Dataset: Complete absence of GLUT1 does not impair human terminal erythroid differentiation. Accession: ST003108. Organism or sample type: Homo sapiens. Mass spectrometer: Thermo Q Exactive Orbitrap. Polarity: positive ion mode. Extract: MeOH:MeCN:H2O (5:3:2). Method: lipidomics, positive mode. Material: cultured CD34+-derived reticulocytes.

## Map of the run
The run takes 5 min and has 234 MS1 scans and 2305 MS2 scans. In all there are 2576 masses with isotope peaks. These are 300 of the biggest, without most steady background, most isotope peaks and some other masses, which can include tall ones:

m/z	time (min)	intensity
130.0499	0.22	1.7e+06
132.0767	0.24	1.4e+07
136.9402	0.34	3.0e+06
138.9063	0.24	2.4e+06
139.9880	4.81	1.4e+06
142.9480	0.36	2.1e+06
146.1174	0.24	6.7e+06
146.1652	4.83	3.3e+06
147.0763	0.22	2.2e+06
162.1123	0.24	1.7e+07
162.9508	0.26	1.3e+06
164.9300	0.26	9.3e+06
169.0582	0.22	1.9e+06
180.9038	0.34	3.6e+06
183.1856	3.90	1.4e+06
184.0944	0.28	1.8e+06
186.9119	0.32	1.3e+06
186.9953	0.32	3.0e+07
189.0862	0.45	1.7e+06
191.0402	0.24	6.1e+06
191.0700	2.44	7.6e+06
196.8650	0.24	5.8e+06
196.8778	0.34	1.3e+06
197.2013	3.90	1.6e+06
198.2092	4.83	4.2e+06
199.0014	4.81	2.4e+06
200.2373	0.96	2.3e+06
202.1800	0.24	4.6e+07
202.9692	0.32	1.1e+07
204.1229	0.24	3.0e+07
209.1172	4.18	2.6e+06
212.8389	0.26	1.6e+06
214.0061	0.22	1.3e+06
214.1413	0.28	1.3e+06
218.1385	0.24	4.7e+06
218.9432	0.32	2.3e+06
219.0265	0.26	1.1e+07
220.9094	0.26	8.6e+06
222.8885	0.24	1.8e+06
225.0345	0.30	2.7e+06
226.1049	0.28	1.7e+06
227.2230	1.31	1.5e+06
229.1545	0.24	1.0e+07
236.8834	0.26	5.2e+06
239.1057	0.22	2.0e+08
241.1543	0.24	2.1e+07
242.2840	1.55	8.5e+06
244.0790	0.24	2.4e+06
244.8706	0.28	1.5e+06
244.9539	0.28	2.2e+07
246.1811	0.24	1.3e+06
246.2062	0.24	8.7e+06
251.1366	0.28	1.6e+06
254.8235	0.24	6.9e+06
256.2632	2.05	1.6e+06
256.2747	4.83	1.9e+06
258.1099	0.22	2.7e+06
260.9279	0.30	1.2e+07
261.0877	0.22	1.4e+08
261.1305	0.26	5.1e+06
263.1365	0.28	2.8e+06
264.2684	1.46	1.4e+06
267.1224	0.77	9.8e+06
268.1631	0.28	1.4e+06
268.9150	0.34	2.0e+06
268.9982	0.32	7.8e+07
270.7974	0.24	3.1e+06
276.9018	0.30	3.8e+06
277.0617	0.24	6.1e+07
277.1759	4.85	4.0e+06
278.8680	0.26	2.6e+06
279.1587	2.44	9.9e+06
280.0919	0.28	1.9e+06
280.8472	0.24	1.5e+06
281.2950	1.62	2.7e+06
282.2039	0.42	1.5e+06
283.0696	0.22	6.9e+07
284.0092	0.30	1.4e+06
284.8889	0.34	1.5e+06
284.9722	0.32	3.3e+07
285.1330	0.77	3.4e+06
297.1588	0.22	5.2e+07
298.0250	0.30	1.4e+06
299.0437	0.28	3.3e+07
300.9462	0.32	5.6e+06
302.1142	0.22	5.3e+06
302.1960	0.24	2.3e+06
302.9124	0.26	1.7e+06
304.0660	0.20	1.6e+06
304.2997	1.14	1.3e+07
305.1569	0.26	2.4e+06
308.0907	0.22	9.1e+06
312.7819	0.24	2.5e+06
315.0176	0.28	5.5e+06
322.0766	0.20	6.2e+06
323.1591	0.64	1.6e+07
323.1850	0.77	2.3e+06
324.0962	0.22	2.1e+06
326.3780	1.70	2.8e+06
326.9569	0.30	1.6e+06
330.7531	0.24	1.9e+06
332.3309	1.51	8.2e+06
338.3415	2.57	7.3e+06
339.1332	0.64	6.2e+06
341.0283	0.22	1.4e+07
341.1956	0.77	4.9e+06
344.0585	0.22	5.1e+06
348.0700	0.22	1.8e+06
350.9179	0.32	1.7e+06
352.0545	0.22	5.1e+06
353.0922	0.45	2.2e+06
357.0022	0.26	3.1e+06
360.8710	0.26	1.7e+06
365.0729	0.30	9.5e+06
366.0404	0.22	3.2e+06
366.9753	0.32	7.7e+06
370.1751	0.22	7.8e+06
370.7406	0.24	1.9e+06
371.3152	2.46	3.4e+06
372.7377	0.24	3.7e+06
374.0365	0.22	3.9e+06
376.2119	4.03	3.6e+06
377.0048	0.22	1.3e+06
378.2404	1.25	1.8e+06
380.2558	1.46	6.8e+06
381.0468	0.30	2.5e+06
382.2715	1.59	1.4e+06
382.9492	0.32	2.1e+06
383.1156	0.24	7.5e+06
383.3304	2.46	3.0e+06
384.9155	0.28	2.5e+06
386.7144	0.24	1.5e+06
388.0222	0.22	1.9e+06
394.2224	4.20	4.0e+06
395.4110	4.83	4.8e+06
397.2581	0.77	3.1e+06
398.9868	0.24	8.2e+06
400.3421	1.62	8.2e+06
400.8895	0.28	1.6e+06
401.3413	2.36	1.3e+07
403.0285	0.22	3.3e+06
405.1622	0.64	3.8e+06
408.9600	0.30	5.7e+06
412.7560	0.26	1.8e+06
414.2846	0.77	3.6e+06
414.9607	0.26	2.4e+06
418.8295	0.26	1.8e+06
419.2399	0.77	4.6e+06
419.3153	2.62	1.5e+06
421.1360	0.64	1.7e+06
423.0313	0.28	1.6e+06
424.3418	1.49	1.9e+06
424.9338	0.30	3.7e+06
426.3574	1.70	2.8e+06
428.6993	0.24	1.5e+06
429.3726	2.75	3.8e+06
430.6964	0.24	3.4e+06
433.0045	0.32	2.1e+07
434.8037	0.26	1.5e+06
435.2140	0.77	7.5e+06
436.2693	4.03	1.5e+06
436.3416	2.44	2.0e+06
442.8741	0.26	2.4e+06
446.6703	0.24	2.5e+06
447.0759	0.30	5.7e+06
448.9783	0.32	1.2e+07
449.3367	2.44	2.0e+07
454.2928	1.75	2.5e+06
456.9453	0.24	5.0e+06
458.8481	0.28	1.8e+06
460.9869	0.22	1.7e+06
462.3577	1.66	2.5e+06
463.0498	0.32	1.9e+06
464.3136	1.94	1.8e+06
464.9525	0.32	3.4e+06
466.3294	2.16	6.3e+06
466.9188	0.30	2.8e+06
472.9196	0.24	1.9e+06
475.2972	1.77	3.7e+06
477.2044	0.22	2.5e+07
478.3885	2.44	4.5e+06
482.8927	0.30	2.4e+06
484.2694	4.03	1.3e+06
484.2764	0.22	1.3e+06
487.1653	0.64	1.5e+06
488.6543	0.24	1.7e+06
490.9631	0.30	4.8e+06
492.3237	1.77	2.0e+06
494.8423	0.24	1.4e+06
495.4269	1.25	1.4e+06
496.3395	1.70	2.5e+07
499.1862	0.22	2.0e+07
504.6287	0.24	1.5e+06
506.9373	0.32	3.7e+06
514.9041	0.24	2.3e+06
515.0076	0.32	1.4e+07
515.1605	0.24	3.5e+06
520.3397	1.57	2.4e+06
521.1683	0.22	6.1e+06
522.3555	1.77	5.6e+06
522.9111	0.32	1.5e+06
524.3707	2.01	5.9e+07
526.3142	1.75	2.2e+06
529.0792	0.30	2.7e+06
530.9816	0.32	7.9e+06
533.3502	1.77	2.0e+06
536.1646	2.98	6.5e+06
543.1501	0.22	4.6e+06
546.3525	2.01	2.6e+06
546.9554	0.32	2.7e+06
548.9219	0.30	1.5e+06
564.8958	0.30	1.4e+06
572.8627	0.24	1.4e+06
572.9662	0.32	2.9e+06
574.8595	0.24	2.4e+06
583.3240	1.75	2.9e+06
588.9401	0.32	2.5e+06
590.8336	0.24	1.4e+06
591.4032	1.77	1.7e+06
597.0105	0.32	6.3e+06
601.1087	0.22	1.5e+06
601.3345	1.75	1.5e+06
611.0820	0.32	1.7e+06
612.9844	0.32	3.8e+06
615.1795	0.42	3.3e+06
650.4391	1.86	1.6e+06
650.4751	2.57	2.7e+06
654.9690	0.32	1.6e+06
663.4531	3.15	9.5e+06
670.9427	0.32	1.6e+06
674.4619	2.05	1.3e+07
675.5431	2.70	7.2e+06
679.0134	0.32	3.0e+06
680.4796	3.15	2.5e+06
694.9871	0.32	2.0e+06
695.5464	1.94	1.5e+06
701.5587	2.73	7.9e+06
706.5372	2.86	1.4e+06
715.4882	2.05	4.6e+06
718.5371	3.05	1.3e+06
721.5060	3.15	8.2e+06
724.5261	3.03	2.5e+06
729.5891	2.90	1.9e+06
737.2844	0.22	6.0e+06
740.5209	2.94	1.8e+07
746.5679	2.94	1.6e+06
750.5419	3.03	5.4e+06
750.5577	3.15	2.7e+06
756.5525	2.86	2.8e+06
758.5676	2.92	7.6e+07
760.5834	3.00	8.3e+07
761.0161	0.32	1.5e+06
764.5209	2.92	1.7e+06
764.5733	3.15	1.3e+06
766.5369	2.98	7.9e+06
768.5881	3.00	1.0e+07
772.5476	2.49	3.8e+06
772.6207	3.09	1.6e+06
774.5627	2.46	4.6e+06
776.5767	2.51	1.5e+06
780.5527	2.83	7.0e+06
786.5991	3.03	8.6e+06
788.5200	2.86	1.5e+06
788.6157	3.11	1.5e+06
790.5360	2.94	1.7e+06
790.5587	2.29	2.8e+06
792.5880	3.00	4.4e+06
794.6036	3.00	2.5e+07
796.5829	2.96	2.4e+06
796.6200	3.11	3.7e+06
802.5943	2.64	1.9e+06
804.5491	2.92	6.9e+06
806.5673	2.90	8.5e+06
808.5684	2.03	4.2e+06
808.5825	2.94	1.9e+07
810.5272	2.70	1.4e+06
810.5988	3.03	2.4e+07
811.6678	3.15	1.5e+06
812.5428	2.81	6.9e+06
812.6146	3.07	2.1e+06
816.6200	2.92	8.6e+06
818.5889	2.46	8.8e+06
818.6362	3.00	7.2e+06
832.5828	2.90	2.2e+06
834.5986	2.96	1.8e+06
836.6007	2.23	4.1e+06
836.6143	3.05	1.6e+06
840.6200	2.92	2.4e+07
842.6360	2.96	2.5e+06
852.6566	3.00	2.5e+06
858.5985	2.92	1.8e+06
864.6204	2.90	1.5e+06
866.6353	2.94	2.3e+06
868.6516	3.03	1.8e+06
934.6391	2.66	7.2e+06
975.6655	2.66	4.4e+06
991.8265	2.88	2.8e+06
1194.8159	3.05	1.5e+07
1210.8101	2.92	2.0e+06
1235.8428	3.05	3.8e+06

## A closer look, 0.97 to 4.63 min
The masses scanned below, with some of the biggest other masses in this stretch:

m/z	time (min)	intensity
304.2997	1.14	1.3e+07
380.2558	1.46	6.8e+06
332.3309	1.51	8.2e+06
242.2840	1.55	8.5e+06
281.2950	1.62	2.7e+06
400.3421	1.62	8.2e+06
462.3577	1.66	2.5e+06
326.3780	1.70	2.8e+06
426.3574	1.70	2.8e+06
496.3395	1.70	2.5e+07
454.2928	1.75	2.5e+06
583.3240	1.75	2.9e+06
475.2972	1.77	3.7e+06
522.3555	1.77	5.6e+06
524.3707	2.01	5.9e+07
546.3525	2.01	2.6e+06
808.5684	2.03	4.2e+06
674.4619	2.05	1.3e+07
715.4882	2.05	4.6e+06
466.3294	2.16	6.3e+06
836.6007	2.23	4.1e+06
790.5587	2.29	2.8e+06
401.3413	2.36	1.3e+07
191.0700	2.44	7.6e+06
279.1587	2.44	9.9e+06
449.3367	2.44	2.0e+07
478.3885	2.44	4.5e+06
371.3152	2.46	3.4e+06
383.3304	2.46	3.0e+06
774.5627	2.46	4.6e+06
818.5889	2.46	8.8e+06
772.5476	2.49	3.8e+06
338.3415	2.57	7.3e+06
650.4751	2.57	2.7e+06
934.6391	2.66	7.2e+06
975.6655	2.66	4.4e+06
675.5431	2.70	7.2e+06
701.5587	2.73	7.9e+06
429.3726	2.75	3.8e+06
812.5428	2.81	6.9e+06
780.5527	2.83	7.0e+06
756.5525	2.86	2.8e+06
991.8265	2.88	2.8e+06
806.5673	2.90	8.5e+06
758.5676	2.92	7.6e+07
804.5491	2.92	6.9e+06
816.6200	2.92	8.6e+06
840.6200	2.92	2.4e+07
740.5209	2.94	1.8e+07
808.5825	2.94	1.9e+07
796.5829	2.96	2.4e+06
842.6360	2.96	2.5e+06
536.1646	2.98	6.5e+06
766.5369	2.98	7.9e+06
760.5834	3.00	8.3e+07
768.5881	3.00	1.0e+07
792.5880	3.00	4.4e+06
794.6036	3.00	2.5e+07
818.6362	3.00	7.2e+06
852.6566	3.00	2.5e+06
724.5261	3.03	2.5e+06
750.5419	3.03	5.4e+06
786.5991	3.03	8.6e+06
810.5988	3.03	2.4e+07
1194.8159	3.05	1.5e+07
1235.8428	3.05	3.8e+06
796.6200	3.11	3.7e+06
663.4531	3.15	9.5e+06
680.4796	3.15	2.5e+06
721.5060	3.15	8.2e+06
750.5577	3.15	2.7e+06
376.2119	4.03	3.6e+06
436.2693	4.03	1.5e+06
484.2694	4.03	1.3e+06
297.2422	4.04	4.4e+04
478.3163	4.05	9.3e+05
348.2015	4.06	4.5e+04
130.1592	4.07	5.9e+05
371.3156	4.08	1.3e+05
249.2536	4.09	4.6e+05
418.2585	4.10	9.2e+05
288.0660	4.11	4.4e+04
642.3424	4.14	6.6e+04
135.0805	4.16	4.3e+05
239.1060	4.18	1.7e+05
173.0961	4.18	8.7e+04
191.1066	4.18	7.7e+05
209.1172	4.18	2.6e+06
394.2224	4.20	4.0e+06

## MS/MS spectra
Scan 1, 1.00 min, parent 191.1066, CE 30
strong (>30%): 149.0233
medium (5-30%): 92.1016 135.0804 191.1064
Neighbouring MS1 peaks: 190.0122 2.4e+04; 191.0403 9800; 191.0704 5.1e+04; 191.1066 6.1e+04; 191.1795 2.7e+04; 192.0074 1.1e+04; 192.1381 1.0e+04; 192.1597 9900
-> Composition C12H15O2+; not identified further. Another ion of the same compound would help confirm this. Some main peaks are unassigned, so the spectrum may be mixed. The spectrum may be mixed.

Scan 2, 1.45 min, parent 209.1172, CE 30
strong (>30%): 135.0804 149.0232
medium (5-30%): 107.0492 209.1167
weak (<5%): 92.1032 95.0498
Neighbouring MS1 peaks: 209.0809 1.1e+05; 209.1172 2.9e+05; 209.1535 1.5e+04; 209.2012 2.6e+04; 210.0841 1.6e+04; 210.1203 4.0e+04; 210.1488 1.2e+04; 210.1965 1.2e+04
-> Composition C12H17O3+; not identified further. May be an in-source fragment.

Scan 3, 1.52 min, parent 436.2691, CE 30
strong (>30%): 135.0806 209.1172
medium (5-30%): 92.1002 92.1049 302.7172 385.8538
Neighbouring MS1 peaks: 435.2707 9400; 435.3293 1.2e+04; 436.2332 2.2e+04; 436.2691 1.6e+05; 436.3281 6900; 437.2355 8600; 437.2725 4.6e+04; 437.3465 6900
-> Likely CC(C)OCC(O)COc1ccc(C(C)(C)c2ccc(OCC(O)CO)cc2)cc1 (C24H34O6, [M+NH4]+). Likely class: Benzene and substituted derivatives.
Structure candidates for C24H34O6 [M+NH4]+, most likely first: CC(C)OCC(O)COc1ccc(C(C)(C)c2ccc(OCC(O)CO)cc2)cc1: 77%; something else: 23%

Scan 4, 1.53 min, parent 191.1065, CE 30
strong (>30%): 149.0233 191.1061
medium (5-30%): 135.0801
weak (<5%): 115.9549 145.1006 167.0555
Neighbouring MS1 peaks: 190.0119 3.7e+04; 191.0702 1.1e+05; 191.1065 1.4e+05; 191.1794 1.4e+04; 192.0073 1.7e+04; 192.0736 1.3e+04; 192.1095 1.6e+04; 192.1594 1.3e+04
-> Composition C12H15O2+; not identified further. Another ion of the same compound would help confirm this. Some main peaks are unassigned, so the spectrum may be mixed. The spectrum may be mixed.

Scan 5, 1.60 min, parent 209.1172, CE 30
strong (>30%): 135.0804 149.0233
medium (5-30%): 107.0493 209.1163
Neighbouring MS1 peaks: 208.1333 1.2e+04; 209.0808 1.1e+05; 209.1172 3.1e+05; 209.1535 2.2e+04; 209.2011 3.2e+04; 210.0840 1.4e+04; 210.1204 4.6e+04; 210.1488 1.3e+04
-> Composition C12H17O3+; not identified further. May be an in-source fragment.

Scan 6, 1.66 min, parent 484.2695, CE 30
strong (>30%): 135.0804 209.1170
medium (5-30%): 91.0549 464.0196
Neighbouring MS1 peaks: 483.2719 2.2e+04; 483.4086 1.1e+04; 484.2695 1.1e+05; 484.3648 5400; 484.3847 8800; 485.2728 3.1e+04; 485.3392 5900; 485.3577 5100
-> C28H38NO6+; most likely C28H34O6 as [M+NH4]+. No structure assigned. Likely class: Benzene and substituted derivatives.
Structure candidates for C28H34O6 [M+NH4]+, most likely first: CC(C)(c1ccc(OCC(O)CO)cc1)c1ccc(OCC(O)COCc2ccccc2)cc1 (in silico): 22%; something else: 78%

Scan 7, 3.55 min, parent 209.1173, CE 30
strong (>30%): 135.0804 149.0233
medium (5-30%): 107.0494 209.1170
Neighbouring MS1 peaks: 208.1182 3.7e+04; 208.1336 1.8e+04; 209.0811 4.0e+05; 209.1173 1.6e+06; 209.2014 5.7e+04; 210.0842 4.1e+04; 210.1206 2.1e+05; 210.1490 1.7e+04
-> Composition C12H17O3+; not identified further. May be an in-source fragment.

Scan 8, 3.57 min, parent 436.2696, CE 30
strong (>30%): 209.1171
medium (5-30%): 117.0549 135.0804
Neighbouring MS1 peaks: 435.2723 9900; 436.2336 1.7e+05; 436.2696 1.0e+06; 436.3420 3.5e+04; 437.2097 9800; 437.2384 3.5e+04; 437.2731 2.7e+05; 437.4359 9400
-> Assigned ions: 209.1171 C12H17O3+, 135.0804 C9H11O+, 117.0549 C5H9O3+. Composition C24H38NO6+; not identified further.

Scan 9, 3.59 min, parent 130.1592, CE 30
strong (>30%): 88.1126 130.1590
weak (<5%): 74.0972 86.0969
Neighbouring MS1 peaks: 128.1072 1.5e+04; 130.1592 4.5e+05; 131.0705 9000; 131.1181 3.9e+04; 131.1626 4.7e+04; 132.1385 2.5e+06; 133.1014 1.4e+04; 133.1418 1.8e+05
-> Composition C8H20N+; not identified further.

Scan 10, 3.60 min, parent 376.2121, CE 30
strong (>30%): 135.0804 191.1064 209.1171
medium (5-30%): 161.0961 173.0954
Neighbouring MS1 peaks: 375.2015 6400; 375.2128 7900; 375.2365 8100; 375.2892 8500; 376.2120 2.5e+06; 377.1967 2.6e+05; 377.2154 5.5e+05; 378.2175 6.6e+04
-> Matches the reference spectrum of Bisphenol A (2,3-dihydroxypropyl) glycidyl ether. Formula C21H26O5, ion [M+NH4]+, structure CC(C)(c1ccc(OCC(O)CO)cc1)c1ccc(OCC2CO2)cc1.

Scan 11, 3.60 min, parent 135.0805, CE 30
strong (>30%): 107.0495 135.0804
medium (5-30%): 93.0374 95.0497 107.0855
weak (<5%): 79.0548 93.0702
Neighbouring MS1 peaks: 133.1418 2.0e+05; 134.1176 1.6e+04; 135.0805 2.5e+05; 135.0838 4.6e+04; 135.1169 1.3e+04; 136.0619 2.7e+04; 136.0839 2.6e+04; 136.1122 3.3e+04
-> Elutes with scan 7, which has this ion among its fragments, so it may be a piece broken off in the ion source. Going by this scan only: Composition C9H11O+; not identified further.

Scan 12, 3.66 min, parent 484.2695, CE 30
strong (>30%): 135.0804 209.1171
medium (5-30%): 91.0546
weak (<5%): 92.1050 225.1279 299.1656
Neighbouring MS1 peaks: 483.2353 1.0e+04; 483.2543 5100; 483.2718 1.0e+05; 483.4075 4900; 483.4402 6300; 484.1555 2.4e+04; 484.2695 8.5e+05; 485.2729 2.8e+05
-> Assigned ions: 209.1171 C12H17O3+, 135.0804 C9H11O+, 91.0546 C7H7+. C28H38NO6+; most likely C28H34O6 as [M+NH4]+. No structure assigned.
Structure candidates for C28H34O6 [M+NH4]+, most likely first: CC(C)(c1ccc(OCC(O)CO)cc1)c1ccc(OCC(O)COCc2ccccc2)cc1 (in silico): 22%; something else: 78%

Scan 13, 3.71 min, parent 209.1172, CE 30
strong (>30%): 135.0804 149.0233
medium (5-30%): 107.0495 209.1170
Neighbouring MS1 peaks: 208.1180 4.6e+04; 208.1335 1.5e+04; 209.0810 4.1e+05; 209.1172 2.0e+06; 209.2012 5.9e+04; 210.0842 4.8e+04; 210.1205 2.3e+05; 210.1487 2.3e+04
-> Peaks explained: 135.0804 C9H11O+, 107.0495 C7H7O+. Composition C12H17O3+; not identified further. May be an in-source fragment.

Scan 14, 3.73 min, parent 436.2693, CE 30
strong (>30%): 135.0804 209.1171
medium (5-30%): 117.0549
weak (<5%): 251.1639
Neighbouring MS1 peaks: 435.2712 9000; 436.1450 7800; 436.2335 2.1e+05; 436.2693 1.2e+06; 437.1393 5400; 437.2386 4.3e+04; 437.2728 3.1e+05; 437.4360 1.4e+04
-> Assigned ions: 209.1171 C12H17O3+, 135.0804 C9H11O+. Composition C24H38NO6+; not identified further.

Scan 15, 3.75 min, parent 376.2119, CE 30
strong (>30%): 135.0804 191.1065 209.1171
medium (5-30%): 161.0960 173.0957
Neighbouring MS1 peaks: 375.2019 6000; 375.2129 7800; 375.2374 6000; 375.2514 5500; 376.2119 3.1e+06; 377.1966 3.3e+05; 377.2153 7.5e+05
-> Level 2: Bisphenol A (2,3-dihydroxypropyl) glycidyl ether | C21H26O5 | [M+NH4]+ | CC(C)(c1ccc(OCC(O)CO)cc1)c1ccc(OCC2CO2)cc1

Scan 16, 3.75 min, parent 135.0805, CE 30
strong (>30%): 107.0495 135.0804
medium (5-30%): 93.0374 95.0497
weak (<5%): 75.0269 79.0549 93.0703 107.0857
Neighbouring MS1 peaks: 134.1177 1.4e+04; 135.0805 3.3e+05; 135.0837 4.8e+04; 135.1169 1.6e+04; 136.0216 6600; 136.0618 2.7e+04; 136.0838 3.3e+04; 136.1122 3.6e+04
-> Comes out with scan 7, which has this ion among its fragments, so it may be a piece formed before the scan. From this scan alone: Composition C9H11O+; not identified further.

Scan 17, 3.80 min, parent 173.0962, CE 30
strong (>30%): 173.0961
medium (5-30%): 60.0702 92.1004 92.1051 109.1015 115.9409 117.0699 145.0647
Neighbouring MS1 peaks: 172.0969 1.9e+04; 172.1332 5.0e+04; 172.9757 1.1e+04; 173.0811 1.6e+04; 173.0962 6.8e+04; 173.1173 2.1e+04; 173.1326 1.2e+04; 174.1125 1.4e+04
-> Precursor loses C2H4 to 145.0647. Best ion formula, uncertain: C12H13O+. A better scan would help confirm this. The spectrum may be mixed.

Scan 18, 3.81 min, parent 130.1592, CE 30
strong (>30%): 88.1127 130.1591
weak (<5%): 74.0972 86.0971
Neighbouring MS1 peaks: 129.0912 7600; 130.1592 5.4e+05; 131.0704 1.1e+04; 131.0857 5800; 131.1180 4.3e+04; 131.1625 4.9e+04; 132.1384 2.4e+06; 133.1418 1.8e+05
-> Assigned ions: 88.1127 C5H14N+, 74.0972 C4H12N+. Composition C8H20N+; not identified further.

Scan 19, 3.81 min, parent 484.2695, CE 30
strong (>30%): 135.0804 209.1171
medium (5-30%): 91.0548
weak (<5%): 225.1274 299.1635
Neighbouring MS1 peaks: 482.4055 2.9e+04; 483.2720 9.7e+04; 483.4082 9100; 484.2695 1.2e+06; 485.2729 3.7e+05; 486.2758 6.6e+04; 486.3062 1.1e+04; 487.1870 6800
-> Fragments: 209.1171 C12H17O3+, 135.0804 C9H11O+. C28H38NO6+; most likely C28H34O6 as [M+NH4]+. No structure assigned.
Structure candidates for C28H34O6 [M+NH4]+, most likely first: CC(C)(c1ccc(OCC(O)CO)cc1)c1ccc(OCC(O)COCc2ccccc2)cc1 (in silico): 22%; something else: 78%

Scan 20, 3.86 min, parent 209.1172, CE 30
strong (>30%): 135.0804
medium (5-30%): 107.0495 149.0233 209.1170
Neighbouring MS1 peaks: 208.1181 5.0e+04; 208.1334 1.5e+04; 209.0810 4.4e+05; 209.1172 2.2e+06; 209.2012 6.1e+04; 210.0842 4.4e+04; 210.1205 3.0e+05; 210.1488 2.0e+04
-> Fragment formulas: 135.0804 C9H11O+, 107.0495 C7H7O+. Composition C12H17O3+; not identified further. May be an in-source fragment.

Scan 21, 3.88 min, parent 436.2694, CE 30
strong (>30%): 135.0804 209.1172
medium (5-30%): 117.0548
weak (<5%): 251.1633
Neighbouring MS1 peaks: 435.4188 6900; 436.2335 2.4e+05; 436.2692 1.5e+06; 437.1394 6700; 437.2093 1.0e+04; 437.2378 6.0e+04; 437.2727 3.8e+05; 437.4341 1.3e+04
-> Composition C24H38NO6+; not identified further.

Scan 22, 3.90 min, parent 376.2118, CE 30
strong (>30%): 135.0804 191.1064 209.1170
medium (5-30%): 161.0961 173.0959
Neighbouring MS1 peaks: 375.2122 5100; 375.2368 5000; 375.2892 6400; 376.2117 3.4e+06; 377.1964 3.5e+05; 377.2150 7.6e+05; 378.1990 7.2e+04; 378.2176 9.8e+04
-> Putatively Bisphenol A (2,3-dihydroxypropyl) glycidyl ether (C21H26O5, [M+NH4]+): CC(C)(c1ccc(OCC(O)CO)cc1)c1ccc(OCC2CO2)cc1

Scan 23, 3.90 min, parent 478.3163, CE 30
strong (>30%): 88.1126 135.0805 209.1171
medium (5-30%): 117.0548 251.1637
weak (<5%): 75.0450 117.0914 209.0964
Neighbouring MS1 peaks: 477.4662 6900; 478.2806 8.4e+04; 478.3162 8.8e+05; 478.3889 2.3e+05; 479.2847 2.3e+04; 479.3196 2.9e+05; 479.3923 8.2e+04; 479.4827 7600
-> Best ion formula, uncertain: C27H44NO6+.

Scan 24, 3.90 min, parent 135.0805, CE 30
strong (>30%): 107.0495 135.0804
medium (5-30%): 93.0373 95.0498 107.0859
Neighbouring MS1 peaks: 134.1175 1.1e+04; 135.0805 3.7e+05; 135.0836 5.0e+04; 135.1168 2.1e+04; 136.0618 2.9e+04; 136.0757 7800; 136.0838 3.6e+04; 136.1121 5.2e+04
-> This mass peaks at the same time as that of scan 7, whose fragments include this mass, so it may be a piece broken off in the ion source. Without that clue: Composition C9H11O+; not identified further. Likely class: Phenol ethers.

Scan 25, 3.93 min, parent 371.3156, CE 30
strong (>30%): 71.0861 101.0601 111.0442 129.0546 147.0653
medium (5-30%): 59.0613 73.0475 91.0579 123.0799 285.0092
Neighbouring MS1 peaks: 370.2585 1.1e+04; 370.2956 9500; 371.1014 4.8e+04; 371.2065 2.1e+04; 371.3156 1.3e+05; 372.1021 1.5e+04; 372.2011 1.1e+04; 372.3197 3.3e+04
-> Likely Di(2-ethylhexyl) adipate, CCCCC(CC)COC(=O)CCCCC(=O)OCC(CC)CCCC (C22H42O4, [M+H]+).
Structure candidates for C22H42O4 [M+H]+, most likely first: Di(2-ethylhexyl) adipate, CCCCC(CC)COC(=O)CCCCC(=O)OCC(CC)CCCC: 84%; something else: 16%

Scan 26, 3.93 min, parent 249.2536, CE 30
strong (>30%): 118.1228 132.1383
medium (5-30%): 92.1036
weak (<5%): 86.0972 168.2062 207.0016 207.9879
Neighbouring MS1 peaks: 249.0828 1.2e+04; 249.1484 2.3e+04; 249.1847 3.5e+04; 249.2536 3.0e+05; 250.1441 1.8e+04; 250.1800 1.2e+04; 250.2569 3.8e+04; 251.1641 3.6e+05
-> Formula: undetermined. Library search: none.

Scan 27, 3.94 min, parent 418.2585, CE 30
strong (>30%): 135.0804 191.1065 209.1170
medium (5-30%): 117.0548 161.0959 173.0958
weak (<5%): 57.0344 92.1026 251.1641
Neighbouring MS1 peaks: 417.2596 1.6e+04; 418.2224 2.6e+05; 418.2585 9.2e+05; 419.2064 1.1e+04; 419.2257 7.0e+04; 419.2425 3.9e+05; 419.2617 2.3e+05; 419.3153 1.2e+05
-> Composition C24H36NO5+; not identified further.

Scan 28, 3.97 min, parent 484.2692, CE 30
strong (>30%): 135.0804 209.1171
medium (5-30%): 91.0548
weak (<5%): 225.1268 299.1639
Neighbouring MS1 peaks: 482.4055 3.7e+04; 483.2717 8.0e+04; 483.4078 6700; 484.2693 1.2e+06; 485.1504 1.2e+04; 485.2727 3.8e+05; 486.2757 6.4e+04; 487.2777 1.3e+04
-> C28H38NO6+; most likely C28H34O6 as [M+NH4]+. No structure assigned. Likely class: Benzene and substituted derivatives.
Structure candidates for C28H34O6 [M+NH4]+, most likely first: CC(C)(c1ccc(OCC(O)CO)cc1)c1ccc(OCC(O)COCc2ccccc2)cc1 (in silico): 22%; something else: 78%

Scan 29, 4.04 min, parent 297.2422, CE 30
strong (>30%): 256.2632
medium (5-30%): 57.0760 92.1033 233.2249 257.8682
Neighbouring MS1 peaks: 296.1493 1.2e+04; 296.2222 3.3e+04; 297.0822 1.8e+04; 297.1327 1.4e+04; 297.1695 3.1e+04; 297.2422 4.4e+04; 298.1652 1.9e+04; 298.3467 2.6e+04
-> Best ion formula, uncertain: C18H33O3+. Some main peaks are unassigned, so the spectrum may be mixed. The spectrum may be mixed.

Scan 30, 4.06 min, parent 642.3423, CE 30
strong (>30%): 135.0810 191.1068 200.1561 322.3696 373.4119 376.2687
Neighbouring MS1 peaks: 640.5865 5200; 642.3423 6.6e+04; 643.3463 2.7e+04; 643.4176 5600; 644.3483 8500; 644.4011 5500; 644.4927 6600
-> Assigned ions: 191.1068 C12H15O2+, 135.0810 C9H11O+. [M+NH4]+ of C39H44O7; best candidate, uncertain: CC(C)(c1ccc(OCC(O)COc2ccc(C(C)(C)c3ccc(OCC4CO4)cc3)cc2)cc1)c1ccc(OCC2CO2)cc1.
Structure candidates for C39H44O7 [M+NH4]+, most likely first: CC(C)(c1ccc(OCC(O)COc2ccc(C(C)(C)c3ccc(OCC4CO4)cc3)cc2)cc1)c1ccc(OCC2CO2)cc1: 57%; something else: 43%

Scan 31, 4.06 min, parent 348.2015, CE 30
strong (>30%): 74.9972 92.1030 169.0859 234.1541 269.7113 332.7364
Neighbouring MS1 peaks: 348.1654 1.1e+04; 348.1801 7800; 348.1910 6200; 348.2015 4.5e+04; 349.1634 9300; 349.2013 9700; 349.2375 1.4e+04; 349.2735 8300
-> Best ion formula, uncertain: C16H30NO7+. A better scan would help confirm this. Some main peaks are unassigned, so the spectrum may be mixed.

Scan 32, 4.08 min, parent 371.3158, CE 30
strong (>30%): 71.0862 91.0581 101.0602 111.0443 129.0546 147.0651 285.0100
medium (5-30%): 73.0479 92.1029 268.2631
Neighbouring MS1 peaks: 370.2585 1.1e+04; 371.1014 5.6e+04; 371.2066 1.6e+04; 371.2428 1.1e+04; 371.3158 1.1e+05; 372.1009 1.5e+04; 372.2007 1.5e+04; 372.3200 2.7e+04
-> Composition C22H43O4+; not identified further. A better scan would help confirm this. The spectrum may be mixed.

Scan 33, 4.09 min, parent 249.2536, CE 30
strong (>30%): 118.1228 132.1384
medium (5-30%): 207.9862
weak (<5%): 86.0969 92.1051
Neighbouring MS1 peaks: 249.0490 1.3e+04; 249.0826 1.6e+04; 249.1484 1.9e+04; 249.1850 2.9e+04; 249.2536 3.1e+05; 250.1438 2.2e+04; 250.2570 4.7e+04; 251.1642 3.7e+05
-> Formula: undetermined. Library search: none.

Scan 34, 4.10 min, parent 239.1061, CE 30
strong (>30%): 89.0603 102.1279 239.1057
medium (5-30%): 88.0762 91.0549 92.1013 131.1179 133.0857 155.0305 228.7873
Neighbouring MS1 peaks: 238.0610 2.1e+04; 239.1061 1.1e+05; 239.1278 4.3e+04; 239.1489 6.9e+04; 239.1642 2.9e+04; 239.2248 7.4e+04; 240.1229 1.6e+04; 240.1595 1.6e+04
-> Best ion formula, uncertain: C8H19N2O4S+. This spectrum alone may not be enough to confirm it. The spectrum may be mixed.
Structure candidates for C8H18N2O4S [M+H]+, most likely first: 4-(2-Hydroxyethyl)-1-piperazineethanesulfonic acid, O=S(=O)(O)CCN1CCN(CCO)CC1: 35%; something else: 65%

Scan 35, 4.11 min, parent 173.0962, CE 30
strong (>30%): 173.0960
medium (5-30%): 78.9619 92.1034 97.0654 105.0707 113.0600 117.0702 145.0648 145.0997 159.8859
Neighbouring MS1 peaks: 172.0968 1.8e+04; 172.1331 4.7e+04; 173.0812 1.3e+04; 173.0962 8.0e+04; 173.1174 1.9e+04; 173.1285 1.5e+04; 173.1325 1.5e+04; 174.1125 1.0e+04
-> Precursor loses C2H4 to 145.0648. Best ion formula, uncertain: C12H13O+. May be an in-source fragment.

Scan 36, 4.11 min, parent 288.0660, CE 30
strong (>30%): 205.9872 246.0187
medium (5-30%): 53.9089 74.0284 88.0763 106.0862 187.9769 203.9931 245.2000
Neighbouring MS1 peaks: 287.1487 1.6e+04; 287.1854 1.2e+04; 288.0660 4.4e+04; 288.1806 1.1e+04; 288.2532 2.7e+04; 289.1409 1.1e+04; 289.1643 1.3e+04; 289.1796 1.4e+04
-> Precursor loses C3H6 to 246.0187. Formula: undetermined. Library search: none. The spectrum may be mixed.

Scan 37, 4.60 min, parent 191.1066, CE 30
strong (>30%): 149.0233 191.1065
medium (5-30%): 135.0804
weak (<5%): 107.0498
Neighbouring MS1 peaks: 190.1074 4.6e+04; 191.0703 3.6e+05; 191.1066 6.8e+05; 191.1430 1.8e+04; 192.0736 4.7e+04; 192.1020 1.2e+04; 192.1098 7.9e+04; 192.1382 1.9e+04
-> Composition C12H15O2+; not identified further. Another ion of the same compound would help confirm this. Some main peaks are unassigned, so the spectrum may be mixed.

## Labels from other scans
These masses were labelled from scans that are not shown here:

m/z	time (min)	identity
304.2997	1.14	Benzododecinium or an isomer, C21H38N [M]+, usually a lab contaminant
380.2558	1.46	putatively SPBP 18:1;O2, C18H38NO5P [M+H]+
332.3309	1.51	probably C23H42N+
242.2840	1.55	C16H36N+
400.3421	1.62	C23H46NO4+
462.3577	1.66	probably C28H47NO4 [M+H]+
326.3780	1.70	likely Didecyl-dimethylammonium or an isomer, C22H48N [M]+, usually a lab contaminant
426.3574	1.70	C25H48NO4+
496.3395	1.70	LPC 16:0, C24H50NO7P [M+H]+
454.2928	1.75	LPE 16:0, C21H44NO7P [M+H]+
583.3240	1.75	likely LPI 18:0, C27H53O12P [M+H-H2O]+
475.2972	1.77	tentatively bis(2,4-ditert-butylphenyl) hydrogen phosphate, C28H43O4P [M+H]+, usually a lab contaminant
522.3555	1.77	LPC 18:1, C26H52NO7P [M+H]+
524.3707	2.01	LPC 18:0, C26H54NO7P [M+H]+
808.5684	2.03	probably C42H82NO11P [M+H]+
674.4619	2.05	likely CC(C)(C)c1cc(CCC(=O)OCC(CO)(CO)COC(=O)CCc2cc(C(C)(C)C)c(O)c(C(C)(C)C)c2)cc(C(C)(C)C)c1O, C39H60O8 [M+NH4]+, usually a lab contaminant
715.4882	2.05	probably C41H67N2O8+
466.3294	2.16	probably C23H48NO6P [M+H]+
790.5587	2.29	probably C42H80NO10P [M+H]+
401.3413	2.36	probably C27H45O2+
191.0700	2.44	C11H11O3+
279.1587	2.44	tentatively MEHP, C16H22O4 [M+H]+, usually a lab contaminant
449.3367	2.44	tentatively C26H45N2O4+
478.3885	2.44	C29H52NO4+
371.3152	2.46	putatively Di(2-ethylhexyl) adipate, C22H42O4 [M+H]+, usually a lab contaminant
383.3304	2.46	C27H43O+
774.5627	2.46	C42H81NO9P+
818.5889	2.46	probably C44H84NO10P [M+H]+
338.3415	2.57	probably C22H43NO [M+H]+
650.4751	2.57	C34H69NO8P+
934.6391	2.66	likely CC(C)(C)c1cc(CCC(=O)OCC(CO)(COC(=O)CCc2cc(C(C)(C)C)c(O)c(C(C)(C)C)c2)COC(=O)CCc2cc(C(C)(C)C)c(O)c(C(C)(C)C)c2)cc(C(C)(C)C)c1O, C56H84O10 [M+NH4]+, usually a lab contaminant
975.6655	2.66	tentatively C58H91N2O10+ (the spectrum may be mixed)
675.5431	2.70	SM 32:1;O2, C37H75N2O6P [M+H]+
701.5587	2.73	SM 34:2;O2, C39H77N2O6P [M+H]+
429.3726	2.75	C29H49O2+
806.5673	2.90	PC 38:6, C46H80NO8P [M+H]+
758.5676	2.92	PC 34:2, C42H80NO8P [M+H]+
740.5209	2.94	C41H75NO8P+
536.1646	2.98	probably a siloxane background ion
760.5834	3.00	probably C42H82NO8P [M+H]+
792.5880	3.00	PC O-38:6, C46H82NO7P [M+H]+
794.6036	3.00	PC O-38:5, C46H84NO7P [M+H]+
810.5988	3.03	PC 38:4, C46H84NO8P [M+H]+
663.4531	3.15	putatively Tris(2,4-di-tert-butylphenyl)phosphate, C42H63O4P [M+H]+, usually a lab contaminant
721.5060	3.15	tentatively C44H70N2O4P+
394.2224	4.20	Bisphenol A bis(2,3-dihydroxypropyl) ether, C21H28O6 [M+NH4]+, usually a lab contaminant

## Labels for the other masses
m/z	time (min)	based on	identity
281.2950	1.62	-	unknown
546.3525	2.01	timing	probably [M+Na]+ of the molecule that gives 524.3707 (LPC 18:0)
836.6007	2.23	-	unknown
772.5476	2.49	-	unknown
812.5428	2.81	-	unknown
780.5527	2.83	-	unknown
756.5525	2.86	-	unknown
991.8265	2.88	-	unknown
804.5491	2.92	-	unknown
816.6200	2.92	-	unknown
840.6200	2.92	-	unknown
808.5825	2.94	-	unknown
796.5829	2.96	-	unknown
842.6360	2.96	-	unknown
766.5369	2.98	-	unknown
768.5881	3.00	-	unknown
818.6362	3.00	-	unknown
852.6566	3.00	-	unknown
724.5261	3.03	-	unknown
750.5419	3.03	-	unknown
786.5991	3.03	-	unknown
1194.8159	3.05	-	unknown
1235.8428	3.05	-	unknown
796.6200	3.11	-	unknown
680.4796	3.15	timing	probably [M+NH4]+ of the molecule that gives 663.4531 (putatively Tris(2,4-di-tert-butylphenyl)phosphate), usually a lab contaminant
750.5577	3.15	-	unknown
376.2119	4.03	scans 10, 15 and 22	putatively Bisphenol A (2,3-dihydroxypropyl) glycidyl ether, C21H26O5 [M+NH4]+, usually a lab contaminant
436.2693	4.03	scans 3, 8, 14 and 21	likely CC(C)OCC(O)COc1ccc(C(C)(C)c2ccc(OCC(O)CO)cc2)cc1, C24H34O6 [M+NH4]+, usually a lab contaminant
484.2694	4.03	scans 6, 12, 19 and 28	probably C28H34O6 [M+NH4]+
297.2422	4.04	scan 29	tentatively C18H33O3+ (the spectrum may be mixed)
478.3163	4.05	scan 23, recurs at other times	tentatively C27H44NO6+ (perhaps background, or a peak's tail)
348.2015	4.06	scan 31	tentatively C16H30NO7+ (the spectrum may be mixed)
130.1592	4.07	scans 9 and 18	C8H20N+
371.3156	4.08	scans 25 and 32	likely Di(2-ethylhexyl) adipate, C22H42O4 [M+H]+, usually a lab contaminant
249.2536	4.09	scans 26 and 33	unknown
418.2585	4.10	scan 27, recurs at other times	C24H36NO5+ (perhaps background, or a peak's tail)
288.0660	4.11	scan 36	unknown
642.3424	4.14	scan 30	tentatively CC(C)(c1ccc(OCC(O)COc2ccc(C(C)(C)c3ccc(OCC4CO4)cc3)cc2)cc1)c1ccc(OCC2CO2)cc1, C39H44O7 [M+NH4]+, usually a lab contaminant
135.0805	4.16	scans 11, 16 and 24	C9H11O+
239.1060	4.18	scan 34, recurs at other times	tentatively C8H19N2O4S+ (the spectrum may be mixed) (perhaps background, or a peak's tail)
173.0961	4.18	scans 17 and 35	tentatively C12H13O+ (the spectrum may be mixed)
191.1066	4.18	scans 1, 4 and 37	probably C12H15O2+ (the spectrum may be mixed)
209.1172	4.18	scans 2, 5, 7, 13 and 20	C12H17O3+

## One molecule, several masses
- At 2.01 min, 2 masses probably come from one molecule, LPC 18:0 (C26H54NO7P): 524.3707 [M+H]+ and 546.3525 [M+Na]+.
- At 3.15 min, 2 masses probably come from one molecule, putatively Tris(2,4-di-tert-butylphenyl)phosphate (C42H63O4P), usually a lab contaminant: 663.4531 [M+H]+ and 680.4796 [M+NH4]+.